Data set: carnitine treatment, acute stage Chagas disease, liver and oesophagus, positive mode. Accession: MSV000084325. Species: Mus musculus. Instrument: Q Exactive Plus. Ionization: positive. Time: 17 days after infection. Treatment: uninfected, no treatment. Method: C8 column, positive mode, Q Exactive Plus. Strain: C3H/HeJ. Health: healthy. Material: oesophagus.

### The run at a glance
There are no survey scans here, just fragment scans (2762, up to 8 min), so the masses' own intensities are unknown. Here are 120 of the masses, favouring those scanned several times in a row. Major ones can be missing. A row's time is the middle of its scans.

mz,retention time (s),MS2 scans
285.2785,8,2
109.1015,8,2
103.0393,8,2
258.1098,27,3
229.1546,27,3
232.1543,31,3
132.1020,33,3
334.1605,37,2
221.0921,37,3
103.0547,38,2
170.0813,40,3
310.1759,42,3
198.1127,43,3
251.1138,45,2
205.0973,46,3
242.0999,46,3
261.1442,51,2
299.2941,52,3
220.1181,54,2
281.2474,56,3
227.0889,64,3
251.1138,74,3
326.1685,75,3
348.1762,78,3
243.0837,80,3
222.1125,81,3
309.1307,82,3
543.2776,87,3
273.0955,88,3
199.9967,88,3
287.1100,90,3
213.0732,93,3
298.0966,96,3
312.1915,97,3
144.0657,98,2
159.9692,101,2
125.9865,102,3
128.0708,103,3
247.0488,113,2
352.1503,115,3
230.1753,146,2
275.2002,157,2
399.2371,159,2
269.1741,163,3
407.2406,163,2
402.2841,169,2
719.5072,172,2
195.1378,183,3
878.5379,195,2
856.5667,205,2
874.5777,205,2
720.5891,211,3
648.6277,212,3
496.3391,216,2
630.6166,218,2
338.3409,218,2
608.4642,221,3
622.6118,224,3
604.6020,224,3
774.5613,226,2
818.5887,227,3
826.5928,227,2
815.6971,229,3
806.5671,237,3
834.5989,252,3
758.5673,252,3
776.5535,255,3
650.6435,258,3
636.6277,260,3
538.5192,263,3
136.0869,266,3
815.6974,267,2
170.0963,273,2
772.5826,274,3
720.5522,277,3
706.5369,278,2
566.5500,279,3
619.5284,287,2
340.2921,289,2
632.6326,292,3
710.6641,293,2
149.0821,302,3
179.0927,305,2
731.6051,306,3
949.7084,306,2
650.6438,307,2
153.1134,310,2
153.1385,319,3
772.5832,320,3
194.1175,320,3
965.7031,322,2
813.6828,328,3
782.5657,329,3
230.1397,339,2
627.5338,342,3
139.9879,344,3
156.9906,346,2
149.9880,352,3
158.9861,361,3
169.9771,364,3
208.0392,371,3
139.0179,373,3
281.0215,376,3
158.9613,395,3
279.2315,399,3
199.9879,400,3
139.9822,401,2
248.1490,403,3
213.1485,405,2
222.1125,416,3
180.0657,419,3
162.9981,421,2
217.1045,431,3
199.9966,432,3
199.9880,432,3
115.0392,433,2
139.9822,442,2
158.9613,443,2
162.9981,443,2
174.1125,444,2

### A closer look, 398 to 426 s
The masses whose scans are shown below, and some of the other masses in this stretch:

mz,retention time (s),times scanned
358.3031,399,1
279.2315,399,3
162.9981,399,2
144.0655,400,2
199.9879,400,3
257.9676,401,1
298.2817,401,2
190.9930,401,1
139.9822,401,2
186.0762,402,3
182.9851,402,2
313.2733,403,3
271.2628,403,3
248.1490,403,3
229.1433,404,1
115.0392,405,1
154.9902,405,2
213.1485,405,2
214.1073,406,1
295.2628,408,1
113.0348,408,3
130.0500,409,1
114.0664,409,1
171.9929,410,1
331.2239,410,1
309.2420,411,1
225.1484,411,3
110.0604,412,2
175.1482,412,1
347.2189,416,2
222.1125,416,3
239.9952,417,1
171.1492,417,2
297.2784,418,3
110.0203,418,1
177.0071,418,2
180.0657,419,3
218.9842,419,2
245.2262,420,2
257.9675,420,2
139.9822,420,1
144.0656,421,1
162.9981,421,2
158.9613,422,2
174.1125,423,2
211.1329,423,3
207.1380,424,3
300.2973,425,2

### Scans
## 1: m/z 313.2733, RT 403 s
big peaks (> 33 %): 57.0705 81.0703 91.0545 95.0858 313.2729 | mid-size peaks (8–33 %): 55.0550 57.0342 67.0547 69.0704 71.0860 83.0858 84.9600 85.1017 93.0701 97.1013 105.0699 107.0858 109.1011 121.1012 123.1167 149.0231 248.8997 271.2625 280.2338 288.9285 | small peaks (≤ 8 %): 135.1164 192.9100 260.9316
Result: Ion formula C19H37O3+; adduct and structure open.
Peaks: 55.0550: C4H7+; 57.0342: C3H5O+; 57.0705: C4H9+; 67.0547: C5H7+; 69.0704: C5H9+; 71.0860: C5H11+; 81.0703: C6H9+; 83.0858: C6H11+; 85.1017: C6H13+; 91.0545: C7H7+; 93.0701: C7H9+; 95.0858: C7H11+; 97.1013: C7H13+; 105.0699: C8H9+; 107.0858: C8H11+; 109.1011: C8H13+; 123.1167: C9H15+; 135.1164: C10H15+; 313.2729: precursor

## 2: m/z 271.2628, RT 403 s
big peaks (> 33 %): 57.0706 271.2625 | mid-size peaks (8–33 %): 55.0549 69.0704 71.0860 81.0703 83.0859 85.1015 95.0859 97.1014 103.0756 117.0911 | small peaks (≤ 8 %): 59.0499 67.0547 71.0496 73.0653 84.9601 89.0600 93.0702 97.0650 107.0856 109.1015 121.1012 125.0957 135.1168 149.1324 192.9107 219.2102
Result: Ion formula C17H35O2+; adduct and structure open. Likely class: Fatty Acyls.
Peaks: 55.0549: C4H7+; 57.0706: C4H9+; 59.0499: C3H7O+; 67.0547: C5H7+; 69.0704: C5H9+; 71.0496: C4H7O+; 71.0860: C5H11+; 73.0653: C4H9O+; 81.0703: C6H9+; 83.0859: C6H11+; 85.1015: C6H13+; 93.0702: C7H9+; 95.0859: C7H11+; 97.0650: C6H9O+; 97.1014: C7H13+; 103.0756: C5H11O2+; 107.0856: C8H11+; 109.1015: C8H13+; 117.0911: C6H13O2+; 125.0957: C8H13O+; 135.1168: C10H15+; 149.1324: C11H17+; 219.2102: C16H27+; 271.2625: precursor

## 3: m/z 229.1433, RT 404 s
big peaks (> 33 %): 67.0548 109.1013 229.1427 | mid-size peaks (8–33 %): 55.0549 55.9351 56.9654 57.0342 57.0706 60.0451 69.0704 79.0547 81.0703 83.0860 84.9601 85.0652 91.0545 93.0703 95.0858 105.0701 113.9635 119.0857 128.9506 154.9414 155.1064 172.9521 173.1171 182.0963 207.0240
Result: Ion C12H21O4+, likely [M+H]+ of C12H20O4; structure open.
Peaks: 55.0549: C4H7+; 57.0342: C3H5O+; 57.0706: C4H9+; 67.0548: C5H7+; 69.0704: C5H9+; 79.0547: C6H7+; 81.0703: C6H9+; 83.0860: C6H11+; 85.0652: C5H9O+; 91.0545: C7H7+; 93.0703: C7H9+; 95.0858: C7H11+; 105.0701: C8H9+; 109.1013: C8H13+; 119.0857: C9H11+; 155.1064: C9H15O2+ loss of C3H6O2; 173.1171: C9H17O3+ loss of C3H4O; 229.1427: precursor

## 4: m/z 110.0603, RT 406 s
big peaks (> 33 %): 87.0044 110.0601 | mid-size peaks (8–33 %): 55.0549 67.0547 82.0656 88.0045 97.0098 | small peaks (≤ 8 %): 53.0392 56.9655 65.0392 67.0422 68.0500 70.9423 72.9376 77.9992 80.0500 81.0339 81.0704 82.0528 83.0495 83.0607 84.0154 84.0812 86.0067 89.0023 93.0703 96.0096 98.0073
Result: Ion formula C6H8NO+; adduct and structure open. This scan alone may not settle the call.

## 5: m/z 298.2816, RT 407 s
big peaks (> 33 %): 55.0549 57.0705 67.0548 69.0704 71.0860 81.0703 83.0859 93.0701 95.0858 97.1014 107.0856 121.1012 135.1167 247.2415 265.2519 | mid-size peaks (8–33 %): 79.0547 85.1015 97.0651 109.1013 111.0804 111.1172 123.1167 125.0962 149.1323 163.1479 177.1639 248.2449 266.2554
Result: Tentatively the lipid FA 18:1 methyl ester (C19H36O2, [M+H]+). What was isolated is the M+1 isotope of that ion.

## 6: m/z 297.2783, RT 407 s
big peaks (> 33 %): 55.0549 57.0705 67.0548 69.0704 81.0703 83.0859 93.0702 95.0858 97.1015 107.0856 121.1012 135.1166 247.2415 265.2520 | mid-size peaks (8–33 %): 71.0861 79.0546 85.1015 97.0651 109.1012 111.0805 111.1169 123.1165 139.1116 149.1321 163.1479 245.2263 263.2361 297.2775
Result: Tentatively the lipid FA 18:1 methyl ester (C19H36O2, [M+H]+).
Peaks: 55.0549: C4H7+; 57.0705: C4H9+; 67.0548: C5H7+; 69.0704: C5H9+; 71.0861: C5H11+; 79.0546: C6H7+; 81.0703: C6H9+; 83.0859: C6H11+; 85.1015: C6H13+; 93.0702: C7H9+; 95.0858: C7H11+; 97.0651: C6H9O+; 97.1015: C7H13+; 107.0856: C8H11+; 109.1012: C8H13+; 111.0805: C7H11O+; 111.1169: C8H15+; 123.1165: C9H15+; 135.1166: C10H15+; 139.1116: C9H15O+; 149.1321: C11H17+; 163.1479: C12H19+; 245.2263: C18H29+; 247.2415: C18H31+; 265.2520: C18H33O+ loss of CH4O; 297.2775: precursor

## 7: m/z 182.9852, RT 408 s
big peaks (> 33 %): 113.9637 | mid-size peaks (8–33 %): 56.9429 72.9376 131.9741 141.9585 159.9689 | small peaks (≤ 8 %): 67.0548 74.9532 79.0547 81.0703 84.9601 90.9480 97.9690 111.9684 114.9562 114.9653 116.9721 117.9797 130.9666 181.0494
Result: Reads as inorganic or metal-containing ion.

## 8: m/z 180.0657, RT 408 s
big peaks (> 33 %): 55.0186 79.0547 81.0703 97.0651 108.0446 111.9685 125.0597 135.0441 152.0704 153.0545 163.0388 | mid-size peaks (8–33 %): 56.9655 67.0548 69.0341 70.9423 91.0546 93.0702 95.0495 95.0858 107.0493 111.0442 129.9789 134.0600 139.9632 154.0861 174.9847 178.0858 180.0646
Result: Best ion formula, uncertain: C9H10NO3+.
Peaks: 55.0186: C3H3O+; 67.0548: C5H7+; 69.0341: C4H5O+; 79.0547: C6H7+; 81.0703: C6H9+ loss of C3HNO3; 91.0546: C7H7+ loss of C2H3NO3; 93.0702: C7H9+ loss of C2HNO3; 95.0495: C6H7O+ loss of C3H3NO2; 97.0651: C6H9O+ loss of C3HNO2; 107.0493: C7H7O+ loss of C2H3NO2; 108.0446: C6H6NO+ loss of C3H4O2; 111.0442: C6H7O2+ loss of C3H3NO; 125.0597: C7H9O2+ loss of C2HNO; 134.0600: C8H8NO+ loss of CH2O2; 135.0441: C8H7O2+ loss of CH3NO; 152.0704: C8H10NO2+ loss of CO; 153.0545: C8H9O3+ loss of HCN; 163.0388: C9H7O3+ loss of NH3; 180.0646: precursor
Chance of each structure for C9H11NO4 [M+H-H2O]+: dopa, NC(Cc1ccc(O)c(O)c1)C(=O)O 0.14; none of these 0.86

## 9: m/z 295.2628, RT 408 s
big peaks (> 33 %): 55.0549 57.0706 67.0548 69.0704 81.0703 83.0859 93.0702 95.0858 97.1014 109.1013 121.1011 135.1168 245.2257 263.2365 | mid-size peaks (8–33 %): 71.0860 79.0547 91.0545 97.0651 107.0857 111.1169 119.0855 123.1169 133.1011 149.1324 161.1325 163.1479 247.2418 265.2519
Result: Tentatively the lipid FA 18:1;O methyl ester (C19H36O3, [M+H-H2O]+).
Peaks: 55.0549: C4H7+; 57.0706: C4H9+; 67.0548: C5H7+; 69.0704: C5H9+; 71.0860: C5H11+; 79.0547: C6H7+; 81.0703: C6H9+; 83.0859: C6H11+; 91.0545: C7H7+; 93.0702: C7H9+; 95.0858: C7H11+; 97.0651: C6H9O+; 97.1014: C7H13+; 107.0857: C8H11+; 109.1013: C8H13+; 111.1169: C8H15+; 119.0855: C9H11+; 123.1169: C9H15+; 133.1011: C10H13+; 135.1168: C10H15+; 149.1324: C11H17+; 161.1325: C12H17+; 163.1479: C12H19+; 247.2418: C18H31+ loss of CH4O2; 263.2365: C18H31O+ loss of CH4O

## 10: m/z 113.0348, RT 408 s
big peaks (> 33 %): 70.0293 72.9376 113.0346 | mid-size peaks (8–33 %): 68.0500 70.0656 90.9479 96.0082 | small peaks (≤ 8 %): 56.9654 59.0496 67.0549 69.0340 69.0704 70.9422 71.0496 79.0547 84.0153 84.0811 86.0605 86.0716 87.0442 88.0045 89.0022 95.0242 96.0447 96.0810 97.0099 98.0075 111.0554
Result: Ion formula C4H5N2O2+; adduct and structure open.

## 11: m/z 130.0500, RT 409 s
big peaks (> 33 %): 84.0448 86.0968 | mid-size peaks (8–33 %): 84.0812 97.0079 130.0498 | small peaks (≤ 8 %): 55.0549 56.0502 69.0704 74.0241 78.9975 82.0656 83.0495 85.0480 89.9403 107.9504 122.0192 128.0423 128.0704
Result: [M+H]+ of C5H7NO3; probably Pyroglutamic acid, O=C1CCC(C(=O)O)N1 or a near isomer. Likely class: Carboxylic acids and derivatives.
Peaks: 84.0448: C4H6NO+ loss of CH2O2; 130.0498: precursor
Chance of each structure for C5H7NO3 [M+H]+: Pyroglutamic acid, O=C1CCC(C(=O)O)N1 0.42; 4-hydroxy-2,3-dihydro-1H-pyrrole-2-carboxylic acid, O=C(O)C1CC(O)=CN1 0.03; none of these 0.55

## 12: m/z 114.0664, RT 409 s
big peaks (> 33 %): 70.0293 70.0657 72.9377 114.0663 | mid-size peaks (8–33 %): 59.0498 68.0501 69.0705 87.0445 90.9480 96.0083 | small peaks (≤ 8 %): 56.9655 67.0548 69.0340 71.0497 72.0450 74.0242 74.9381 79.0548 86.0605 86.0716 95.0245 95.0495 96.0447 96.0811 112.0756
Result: Best ion formula, uncertain: C4H8N3O+.

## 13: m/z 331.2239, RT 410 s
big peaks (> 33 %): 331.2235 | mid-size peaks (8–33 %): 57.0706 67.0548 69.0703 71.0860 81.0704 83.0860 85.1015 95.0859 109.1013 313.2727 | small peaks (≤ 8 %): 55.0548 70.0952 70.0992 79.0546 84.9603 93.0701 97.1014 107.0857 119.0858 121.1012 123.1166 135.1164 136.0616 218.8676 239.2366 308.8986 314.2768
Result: Best ion formula, uncertain: C19H32NaO3+.
Peaks: 55.0548: C4H7+; 57.0706: C4H9+; 67.0548: C5H7+; 69.0703: C5H9+; 71.0860: C5H11+; 79.0546: C6H7+; 81.0704: C6H9+; 83.0860: C6H11+; 85.1015: C6H13+; 93.0701: C7H9+; 95.0859: C7H11+; 97.1014: C7H13+; 107.0857: C8H11+; 109.1013: C8H13+; 119.0858: C9H11+; 123.1166: C9H15+; 135.1164: C10H15+; 239.2366: C16H31O+ loss of C3HNaO2; 331.2235: precursor

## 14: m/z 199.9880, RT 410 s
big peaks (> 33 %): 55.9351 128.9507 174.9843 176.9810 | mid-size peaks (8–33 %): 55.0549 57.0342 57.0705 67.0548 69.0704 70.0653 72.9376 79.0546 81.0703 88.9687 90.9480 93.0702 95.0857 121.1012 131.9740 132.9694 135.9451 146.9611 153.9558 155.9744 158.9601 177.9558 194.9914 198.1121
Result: Reads as inorganic or metal-containing ion. This scan alone may not settle the call.

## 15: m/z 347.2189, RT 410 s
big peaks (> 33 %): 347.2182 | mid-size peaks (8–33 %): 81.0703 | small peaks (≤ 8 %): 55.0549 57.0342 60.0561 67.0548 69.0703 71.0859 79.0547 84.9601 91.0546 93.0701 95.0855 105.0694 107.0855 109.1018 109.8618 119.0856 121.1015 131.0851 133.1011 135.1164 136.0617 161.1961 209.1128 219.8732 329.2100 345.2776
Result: Best ion formula, uncertain: C19H32NaO4+.
Peaks: 55.0549: C4H7+; 57.0342: C3H5O+; 67.0548: C5H7+; 69.0703: C5H9+; 71.0859: C5H11+; 79.0547: C6H7+; 81.0703: C6H9+; 91.0546: C7H7+; 93.0701: C7H9+; 95.0855: C7H11+; 105.0694: C8H9+; 107.0855: C8H11+; 109.1018: C8H13+; 119.0856: C9H11+; 131.0851: C10H11+; 133.1011: C10H13+; 135.1164: C10H15+; 329.2100: C19H30NaO3+ loss of H2O; 347.2182: precursor

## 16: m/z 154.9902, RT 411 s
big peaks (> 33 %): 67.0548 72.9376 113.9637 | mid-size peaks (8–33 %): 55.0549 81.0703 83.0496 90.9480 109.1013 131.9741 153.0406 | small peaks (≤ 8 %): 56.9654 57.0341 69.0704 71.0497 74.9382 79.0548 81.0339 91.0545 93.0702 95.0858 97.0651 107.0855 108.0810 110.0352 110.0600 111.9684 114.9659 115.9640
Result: Likely iron adduct ion: FeC4H7N2O+.

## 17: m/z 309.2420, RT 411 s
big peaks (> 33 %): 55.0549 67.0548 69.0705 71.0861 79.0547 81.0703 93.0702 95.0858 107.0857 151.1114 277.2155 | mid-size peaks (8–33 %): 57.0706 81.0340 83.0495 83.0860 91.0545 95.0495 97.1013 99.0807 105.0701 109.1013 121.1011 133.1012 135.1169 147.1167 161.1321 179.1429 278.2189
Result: Tentatively the lipid FA 18:3;O methyl ester (C19H32O3, [M+H]+).
Peaks: 55.0549: C4H7+; 57.0706: C4H9+; 67.0548: C5H7+; 69.0705: C5H9+; 71.0861: C5H11+; 79.0547: C6H7+; 81.0340: C5H5O+; 81.0703: C6H9+; 83.0495: C5H7O+; 83.0860: C6H11+; 91.0545: C7H7+; 93.0702: C7H9+; 95.0495: C6H7O+; 95.0858: C7H11+; 97.1013: C7H13+; 99.0807: C6H11O+; 105.0701: C8H9+; 107.0857: C8H11+; 109.1013: C8H13+; 133.1012: C10H13+; 135.1169: C10H15+; 147.1167: C11H15+; 151.1114: C10H15O+; 161.1321: C12H17+; 179.1429: C12H19O+; 277.2155: C18H29O2+ loss of CH4O

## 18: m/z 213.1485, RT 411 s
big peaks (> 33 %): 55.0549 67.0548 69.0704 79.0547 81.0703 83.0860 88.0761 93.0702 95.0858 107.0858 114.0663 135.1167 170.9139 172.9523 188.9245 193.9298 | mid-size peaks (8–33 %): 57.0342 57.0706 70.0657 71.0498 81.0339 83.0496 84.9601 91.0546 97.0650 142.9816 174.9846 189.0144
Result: Low-mass fragments fit 135.1167 C10H15+, 107.0858 C8H11+, 97.0650 C6H9O+, 95.0858 C7H11+, 93.0702 C7H9+, 83.0860 C6H11+, 83.0496 C5H7O+, 81.0703 C6H9+, 81.0339 C5H5O+, 79.0547 C6H7+, 71.0498 C4H7O+, 69.0704 C5H9+, 67.0548 C5H7+, 57.0706 C4H9+, 57.0342 C3H5O+, 55.0549 C4H7+.

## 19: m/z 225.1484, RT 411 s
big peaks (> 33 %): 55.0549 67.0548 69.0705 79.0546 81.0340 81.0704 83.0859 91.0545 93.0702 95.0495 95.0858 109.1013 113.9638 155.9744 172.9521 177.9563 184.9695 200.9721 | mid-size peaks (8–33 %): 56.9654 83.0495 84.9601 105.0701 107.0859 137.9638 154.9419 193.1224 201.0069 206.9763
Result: Best ion formula, uncertain: C13H21O3+. This scan alone may not settle the call.
Peaks: 55.0549: C4H7+; 67.0548: C5H7+; 69.0705: C5H9+; 79.0546: C6H7+; 81.0340: C5H5O+; 81.0704: C6H9+; 83.0495: C5H7O+; 83.0859: C6H11+; 91.0545: C7H7+; 93.0702: C7H9+; 95.0495: C6H7O+; 95.0858: C7H11+; 105.0701: C8H9+; 107.0859: C8H11+; 109.1013: C8H13+; 193.1224: C12H17O2+ loss of CH4O

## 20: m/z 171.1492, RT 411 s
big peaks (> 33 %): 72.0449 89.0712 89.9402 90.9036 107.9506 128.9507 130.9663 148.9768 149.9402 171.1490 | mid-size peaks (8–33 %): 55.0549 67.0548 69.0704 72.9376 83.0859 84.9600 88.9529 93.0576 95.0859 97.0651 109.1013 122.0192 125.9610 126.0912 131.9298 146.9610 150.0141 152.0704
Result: Best ion formula, uncertain: C9H19N2O+. This scan alone may not settle the call. Some main peaks are unassigned, so the spectrum may be mixed.

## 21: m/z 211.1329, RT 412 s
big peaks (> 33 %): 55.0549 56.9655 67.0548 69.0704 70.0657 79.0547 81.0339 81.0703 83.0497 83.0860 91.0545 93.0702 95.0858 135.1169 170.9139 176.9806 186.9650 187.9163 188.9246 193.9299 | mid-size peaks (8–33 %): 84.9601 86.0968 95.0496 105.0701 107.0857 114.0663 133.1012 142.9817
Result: Low-mass fragments fit 135.1169 C10H15+, 133.1012 C10H13+, 107.0857 C8H11+, 105.0701 C8H9+, 95.0858 C7H11+, 95.0496 C6H7O+, 93.0702 C7H9+, 91.0545 C7H7+, 86.0968 C5H12N+, 83.0860 C6H11+, 83.0497 C5H7O+, 81.0703 C6H9+, 81.0339 C5H5O+, 79.0547 C6H7+, 69.0704 C5H9+, 67.0548 C5H7+, 55.0549 C4H7+. Often a marker: 91.0545 (benzyl or tropylium), 86.0968 (leucine or isoleucine immonium); isomers are possible.

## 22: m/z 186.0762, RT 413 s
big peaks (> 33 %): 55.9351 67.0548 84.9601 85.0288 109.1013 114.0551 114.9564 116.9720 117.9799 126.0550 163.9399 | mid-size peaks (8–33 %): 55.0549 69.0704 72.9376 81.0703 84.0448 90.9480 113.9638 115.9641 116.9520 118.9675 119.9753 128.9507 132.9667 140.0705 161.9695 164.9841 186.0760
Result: Best ion formula, uncertain: C8H12NO4+. The call may need more than this one scan. Some main peaks are unassigned, so the spectrum may be mixed.

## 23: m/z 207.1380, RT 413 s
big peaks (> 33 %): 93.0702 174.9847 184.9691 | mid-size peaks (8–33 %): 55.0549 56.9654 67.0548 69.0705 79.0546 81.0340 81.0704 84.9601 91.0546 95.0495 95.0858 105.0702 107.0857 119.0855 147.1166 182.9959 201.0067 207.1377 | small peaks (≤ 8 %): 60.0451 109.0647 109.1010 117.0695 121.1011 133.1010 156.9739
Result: Best ion formula, uncertain: C13H19O2+. Another ion of the same compound would help confirm this.
Peaks: 55.0549: C4H7+; 67.0548: C5H7+; 69.0705: C5H9+; 79.0546: C6H7+; 81.0340: C5H5O+; 81.0704: C6H9+; 91.0546: C7H7+; 93.0702: C7H9+; 95.0495: C6H7O+; 95.0858: C7H11+; 105.0702: C8H9+; 107.0857: C8H11+; 109.0647: C7H9O+ loss of C6H10O; 109.1010: C8H13+ loss of C5H6O2; 117.0695: C9H9+ loss of C4H10O2; 119.0855: C9H11+ loss of C4H8O2; 133.1010: C10H13+ loss of C3H6O2; 147.1166: C11H15+ loss of C2H4O2; 207.1377: precursor

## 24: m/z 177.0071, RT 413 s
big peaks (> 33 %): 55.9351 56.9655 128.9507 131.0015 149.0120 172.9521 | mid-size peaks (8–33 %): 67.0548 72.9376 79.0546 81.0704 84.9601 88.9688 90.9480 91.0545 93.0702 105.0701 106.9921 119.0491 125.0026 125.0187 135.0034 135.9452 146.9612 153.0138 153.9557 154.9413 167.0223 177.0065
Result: Likely iron adduct ion: FeC2H9N4O2+.

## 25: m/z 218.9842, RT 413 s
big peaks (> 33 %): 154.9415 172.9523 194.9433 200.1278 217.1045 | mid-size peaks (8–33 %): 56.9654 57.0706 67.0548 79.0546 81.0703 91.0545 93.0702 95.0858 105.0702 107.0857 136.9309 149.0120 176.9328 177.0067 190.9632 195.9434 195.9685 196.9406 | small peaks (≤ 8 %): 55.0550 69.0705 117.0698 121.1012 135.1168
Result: Not annotated.

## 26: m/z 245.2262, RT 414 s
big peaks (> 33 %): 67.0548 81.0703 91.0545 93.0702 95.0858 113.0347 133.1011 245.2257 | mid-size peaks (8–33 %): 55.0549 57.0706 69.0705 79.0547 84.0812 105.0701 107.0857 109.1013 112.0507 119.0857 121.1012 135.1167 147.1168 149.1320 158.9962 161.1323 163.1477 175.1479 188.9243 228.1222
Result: Low-mass fragments fit 163.1477 C12H19+, 161.1323 C12H17+, 147.1168 C11H15+, 135.1167 C10H15+, 133.1011 C10H13+, 119.0857 C9H11+, 109.1013 C8H13+, 107.0857 C8H11+, 105.0701 C8H9+, 95.0858 C7H11+, 93.0702 C7H9+, 91.0545 C7H7+, 81.0703 C6H9+, 79.0547 C6H7+, 69.0705 C5H9+, 67.0548 C5H7+, 57.0706 C4H9+, 55.0549 C4H7+. Often a marker: 91.0545 (benzyl or tropylium); isomers are possible.

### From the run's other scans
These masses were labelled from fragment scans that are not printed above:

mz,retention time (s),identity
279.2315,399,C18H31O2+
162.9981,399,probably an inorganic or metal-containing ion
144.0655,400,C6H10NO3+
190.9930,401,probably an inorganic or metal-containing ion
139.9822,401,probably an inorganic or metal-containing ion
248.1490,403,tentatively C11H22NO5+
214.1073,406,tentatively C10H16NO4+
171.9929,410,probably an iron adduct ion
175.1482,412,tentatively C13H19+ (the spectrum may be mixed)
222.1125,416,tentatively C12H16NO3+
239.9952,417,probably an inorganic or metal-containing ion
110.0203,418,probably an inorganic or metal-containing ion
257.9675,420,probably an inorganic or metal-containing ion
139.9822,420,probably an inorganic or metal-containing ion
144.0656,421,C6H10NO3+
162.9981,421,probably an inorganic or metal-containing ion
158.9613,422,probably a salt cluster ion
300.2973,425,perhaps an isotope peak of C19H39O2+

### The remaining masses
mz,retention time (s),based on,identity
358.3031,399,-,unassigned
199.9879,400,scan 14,probably an inorganic or metal-containing ion
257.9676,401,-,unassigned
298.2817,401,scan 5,perhaps an isotope peak of C19H37O2+
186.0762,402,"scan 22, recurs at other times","tentatively C8H12NO4+ (the spectrum may be mixed) (perhaps background, or a peak's tail)"
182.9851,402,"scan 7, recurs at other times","probably an inorganic or metal-containing ion (perhaps background, or a peak's tail)"
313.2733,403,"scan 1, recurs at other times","C19H37O3+ (perhaps background, or a peak's tail)"
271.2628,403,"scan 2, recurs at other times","C17H35O2+ (perhaps background, or a peak's tail)"
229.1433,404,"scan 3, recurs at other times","probably C12H20O4 [M+H]+ (perhaps background, or a peak's tail)"
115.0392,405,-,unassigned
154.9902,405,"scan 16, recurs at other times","probably an iron adduct ion (perhaps background, or a peak's tail)"
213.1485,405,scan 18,unassigned
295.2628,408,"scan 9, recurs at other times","tentatively FA 18:1;O methyl ester, C19H36O3 [M+H-H2O]+ (perhaps background, or a peak's tail)"
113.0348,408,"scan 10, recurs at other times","probably C4H5N2O2+ (perhaps background, or a peak's tail)"
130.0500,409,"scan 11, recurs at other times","likely Pyroglutamic acid or an isomer, C5H7NO3 [M+H]+ (perhaps background, or a peak's tail)"
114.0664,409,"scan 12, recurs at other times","tentatively C4H8N3O+ (perhaps background, or a peak's tail)"
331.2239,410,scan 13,tentatively C19H32NaO3+
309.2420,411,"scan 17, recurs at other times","tentatively FA 18:3;O methyl ester, C19H32O3 [M+H]+ (perhaps background, or a peak's tail)"
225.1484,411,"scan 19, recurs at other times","tentatively C13H21O3+ (perhaps background, or a peak's tail)"
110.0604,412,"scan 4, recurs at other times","probably C6H8NO+ (perhaps background, or a peak's tail)"
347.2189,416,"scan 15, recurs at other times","tentatively C19H32NaO4+ (perhaps background, or a peak's tail)"
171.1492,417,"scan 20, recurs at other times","tentatively C9H19N2O+ (the spectrum may be mixed) (perhaps background, or a peak's tail)"
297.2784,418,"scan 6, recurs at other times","tentatively FA 18:1 methyl ester, C19H36O2 [M+H]+ (perhaps background, or a peak's tail)"
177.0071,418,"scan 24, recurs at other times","probably an iron adduct ion (perhaps background, or a peak's tail)"
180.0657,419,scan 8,tentatively C9H10NO3+
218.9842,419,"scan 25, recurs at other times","unassigned (perhaps background, or a peak's tail)"
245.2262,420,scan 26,unassigned
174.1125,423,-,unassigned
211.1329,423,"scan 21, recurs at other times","unassigned (perhaps background, or a peak's tail)"
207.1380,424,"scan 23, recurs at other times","tentatively C13H19O2+ (perhaps background, or a peak's tail)"